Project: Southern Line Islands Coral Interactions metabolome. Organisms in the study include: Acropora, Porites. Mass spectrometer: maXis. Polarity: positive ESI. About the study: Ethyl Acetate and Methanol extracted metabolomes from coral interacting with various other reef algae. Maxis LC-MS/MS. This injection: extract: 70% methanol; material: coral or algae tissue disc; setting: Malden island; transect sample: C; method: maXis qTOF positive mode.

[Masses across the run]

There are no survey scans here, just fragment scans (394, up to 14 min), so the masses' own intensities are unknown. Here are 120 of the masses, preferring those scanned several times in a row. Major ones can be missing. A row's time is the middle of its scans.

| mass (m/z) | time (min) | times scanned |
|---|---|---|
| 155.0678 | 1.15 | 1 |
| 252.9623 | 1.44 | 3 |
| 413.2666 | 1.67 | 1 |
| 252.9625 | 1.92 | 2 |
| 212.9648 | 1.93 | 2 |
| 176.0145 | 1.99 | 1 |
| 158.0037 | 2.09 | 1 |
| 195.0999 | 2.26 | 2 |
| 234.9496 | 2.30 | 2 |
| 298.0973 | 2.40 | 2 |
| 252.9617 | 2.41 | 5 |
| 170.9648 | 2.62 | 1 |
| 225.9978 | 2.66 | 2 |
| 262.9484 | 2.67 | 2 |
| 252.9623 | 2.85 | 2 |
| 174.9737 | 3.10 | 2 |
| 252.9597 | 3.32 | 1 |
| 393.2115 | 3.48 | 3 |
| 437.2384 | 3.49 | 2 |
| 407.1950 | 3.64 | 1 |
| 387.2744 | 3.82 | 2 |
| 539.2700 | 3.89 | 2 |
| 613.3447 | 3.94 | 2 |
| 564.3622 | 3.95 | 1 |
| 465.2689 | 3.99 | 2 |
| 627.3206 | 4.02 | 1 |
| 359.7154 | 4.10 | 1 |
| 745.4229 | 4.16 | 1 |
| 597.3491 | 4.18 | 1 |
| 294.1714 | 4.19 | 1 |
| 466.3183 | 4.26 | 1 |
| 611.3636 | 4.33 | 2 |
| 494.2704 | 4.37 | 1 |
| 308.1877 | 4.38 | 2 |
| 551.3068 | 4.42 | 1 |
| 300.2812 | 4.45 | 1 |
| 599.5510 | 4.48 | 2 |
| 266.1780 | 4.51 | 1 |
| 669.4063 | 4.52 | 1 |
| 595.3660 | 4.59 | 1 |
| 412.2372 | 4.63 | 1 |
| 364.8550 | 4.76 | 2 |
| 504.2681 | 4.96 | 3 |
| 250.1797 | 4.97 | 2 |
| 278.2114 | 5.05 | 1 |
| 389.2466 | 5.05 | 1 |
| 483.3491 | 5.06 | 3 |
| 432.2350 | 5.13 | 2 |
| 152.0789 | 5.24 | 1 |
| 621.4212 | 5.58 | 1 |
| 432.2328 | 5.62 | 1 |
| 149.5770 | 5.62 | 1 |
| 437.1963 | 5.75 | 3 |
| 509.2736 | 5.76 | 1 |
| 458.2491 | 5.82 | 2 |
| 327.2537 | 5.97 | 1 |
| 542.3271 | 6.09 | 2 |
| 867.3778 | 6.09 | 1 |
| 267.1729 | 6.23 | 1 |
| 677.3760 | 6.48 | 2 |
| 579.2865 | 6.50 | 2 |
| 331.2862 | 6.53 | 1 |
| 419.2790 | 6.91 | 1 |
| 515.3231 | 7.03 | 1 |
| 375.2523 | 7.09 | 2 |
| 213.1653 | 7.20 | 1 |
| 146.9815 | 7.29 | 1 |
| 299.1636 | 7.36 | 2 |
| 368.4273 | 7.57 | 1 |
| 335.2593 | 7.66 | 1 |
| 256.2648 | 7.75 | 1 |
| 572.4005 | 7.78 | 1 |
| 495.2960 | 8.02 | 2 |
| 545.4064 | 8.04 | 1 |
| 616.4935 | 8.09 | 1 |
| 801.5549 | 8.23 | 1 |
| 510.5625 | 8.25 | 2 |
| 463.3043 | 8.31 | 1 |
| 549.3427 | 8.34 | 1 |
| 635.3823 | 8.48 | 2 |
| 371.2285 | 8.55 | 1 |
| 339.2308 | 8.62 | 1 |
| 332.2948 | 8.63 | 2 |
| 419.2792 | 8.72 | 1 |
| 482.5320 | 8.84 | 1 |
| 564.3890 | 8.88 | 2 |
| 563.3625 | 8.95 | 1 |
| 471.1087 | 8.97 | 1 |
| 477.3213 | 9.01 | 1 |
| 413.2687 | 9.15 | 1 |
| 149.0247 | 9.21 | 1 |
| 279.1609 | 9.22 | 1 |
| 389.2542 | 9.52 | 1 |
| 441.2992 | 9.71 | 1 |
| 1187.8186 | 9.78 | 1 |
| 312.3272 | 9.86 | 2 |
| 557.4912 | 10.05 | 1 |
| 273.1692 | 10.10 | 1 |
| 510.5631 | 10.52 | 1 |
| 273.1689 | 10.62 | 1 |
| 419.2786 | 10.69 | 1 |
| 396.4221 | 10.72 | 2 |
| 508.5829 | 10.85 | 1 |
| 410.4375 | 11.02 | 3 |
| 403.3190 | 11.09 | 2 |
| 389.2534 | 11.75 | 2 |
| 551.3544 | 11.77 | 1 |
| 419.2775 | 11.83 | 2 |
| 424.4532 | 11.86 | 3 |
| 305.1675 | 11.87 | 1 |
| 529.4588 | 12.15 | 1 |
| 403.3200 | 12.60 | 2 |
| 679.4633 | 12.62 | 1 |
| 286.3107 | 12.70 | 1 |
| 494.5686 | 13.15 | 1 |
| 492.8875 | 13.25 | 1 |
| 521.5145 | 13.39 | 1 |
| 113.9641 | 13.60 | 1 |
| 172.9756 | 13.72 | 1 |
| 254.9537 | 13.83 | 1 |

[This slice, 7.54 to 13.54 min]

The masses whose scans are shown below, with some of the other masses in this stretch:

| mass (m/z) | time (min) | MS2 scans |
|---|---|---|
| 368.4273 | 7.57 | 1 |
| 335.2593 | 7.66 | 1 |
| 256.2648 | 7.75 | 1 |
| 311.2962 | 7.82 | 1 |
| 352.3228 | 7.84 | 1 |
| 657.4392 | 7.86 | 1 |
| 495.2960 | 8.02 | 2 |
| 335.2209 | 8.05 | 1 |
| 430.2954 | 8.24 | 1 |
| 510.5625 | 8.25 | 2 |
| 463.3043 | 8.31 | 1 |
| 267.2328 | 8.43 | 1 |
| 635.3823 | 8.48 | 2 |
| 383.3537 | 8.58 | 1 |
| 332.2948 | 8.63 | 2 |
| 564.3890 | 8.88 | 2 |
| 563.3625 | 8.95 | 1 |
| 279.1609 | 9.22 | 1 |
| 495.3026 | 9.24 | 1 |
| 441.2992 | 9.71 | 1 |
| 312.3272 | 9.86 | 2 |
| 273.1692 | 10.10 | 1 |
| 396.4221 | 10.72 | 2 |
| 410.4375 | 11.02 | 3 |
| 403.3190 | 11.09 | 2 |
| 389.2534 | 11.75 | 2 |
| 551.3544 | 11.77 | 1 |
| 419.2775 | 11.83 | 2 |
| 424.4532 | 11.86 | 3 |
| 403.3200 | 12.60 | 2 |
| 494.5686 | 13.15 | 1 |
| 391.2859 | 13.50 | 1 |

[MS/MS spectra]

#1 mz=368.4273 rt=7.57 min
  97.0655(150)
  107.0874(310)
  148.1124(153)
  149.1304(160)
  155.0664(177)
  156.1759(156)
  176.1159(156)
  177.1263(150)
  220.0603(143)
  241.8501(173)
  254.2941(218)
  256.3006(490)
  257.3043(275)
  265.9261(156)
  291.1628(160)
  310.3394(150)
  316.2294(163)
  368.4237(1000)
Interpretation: Ion formula probably C25H54N+. A better scan would help confirm this. Much of the strong signal is not assigned to this ion.

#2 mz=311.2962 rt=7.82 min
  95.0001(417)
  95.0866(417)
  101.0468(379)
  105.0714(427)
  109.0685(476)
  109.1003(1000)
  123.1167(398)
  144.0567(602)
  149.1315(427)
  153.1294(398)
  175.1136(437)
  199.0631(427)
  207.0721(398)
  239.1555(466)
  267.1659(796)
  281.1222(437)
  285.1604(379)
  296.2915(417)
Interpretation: Ion formula probably C20H39O2+. Much of the strong signal is not assigned to this ion.

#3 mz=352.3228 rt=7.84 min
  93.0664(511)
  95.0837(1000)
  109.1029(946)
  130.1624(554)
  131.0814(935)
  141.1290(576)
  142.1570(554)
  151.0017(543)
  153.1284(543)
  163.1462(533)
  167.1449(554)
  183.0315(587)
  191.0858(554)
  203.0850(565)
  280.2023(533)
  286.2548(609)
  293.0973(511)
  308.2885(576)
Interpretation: Ion formula probably C22H42NO2+. Another ion of the same compound would help confirm this. Much of the strong signal is not assigned to this ion.

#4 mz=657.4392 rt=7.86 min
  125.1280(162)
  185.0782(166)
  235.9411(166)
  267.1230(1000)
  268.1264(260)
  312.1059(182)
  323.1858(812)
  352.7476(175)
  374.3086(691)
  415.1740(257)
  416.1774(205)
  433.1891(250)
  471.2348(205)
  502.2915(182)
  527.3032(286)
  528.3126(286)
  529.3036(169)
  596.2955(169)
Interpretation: Ion formula probably C39H61O8+. A better scan would help confirm this.

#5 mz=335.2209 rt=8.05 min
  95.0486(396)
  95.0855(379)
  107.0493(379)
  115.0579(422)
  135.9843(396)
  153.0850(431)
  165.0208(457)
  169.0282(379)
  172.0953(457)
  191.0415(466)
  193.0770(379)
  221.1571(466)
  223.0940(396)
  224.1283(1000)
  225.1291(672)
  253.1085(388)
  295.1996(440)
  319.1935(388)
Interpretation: Ion formula probably C20H31O4+. Much of the strong signal is not assigned to this ion.

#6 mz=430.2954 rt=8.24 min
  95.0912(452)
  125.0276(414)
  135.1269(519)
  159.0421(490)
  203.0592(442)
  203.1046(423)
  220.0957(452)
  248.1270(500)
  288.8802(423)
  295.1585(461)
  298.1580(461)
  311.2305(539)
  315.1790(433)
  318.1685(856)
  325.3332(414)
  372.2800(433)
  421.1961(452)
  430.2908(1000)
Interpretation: Ion formula probably C24H41NNaO4+. Another ion of the same compound would help confirm this. Much of the strong signal is not assigned to this ion.

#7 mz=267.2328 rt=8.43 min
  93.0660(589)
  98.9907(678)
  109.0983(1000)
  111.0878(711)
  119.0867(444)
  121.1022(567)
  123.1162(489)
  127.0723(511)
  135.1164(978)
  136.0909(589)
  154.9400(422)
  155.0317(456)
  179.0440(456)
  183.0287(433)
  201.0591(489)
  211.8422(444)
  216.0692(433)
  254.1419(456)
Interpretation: Ion formula probably C17H31O2+. Much of the strong signal is not assigned to this ion.

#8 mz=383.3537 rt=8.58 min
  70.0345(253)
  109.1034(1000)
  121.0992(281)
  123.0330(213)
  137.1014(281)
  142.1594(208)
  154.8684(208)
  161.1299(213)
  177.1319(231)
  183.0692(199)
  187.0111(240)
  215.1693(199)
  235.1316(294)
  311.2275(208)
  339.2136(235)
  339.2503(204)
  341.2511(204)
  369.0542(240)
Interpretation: Ion formula probably C24H47O3+. A better scan would help confirm this. Much of the strong signal is not assigned to this ion.

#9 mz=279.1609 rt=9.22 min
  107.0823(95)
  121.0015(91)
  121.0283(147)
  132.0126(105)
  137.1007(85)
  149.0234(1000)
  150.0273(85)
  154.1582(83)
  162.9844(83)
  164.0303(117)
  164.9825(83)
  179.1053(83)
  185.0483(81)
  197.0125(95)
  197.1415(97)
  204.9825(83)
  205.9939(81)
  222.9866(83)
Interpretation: Likely formula C16H22O4 ([M+H]+, ion C16H23O4+).
Fragment ions: 179.1053 C11H15O2+ loss of C5H8O2; 149.0234 C8H5O3+ loss of C8H18O; 121.0283 C7H5O2+ loss of C9H18O2

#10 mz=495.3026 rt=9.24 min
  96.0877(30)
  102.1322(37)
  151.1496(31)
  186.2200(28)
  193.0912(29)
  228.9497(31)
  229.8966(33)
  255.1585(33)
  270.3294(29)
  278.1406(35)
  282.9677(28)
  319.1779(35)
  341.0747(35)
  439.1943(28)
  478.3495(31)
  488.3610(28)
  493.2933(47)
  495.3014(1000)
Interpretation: The ion is C29H45NaO3P+. Another ion of the same compound would help confirm this.

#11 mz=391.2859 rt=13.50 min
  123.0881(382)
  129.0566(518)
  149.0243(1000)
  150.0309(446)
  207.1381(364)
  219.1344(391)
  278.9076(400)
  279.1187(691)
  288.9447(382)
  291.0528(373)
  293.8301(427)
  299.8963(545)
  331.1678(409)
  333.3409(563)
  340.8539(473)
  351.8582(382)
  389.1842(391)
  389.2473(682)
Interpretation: Ion formula probably C24H39O4+. A better scan would help confirm this. Much of the strong signal is not assigned to this ion.

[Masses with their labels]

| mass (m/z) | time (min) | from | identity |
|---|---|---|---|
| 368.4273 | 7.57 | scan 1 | tentatively C25H54N+ (the spectrum may be mixed) |
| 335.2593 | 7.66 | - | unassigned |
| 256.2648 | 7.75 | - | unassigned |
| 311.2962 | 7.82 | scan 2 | tentatively C20H39O2+ (the spectrum may be mixed) |
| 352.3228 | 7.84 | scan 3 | tentatively C22H42NO2+ (the spectrum may be mixed) |
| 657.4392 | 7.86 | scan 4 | tentatively C39H61O8+ |
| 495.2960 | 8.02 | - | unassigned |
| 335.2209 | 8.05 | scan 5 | tentatively C20H31O4+ (the spectrum may be mixed) |
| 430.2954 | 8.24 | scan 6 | tentatively C24H41NNaO4+ (the spectrum may be mixed) |
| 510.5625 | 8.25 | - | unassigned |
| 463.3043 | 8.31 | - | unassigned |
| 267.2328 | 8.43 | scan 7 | tentatively C17H31O2+ (the spectrum may be mixed) |
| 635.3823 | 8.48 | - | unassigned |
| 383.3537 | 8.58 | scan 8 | tentatively C24H47O3+ (the spectrum may be mixed) |
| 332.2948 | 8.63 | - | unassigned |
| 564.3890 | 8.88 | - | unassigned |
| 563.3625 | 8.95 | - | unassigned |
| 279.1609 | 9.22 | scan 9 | probably C16H22O4 [M+H]+ |
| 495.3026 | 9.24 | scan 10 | probably C29H45NaO3P+ |
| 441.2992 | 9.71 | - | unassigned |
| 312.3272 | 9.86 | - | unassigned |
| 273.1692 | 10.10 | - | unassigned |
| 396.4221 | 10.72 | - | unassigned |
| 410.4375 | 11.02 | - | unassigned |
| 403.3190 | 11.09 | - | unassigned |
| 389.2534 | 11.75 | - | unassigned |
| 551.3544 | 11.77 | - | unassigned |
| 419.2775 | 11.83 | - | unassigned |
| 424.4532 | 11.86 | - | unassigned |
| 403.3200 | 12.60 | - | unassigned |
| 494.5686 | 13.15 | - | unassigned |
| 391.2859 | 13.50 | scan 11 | tentatively C24H39O4+ (the spectrum may be mixed) |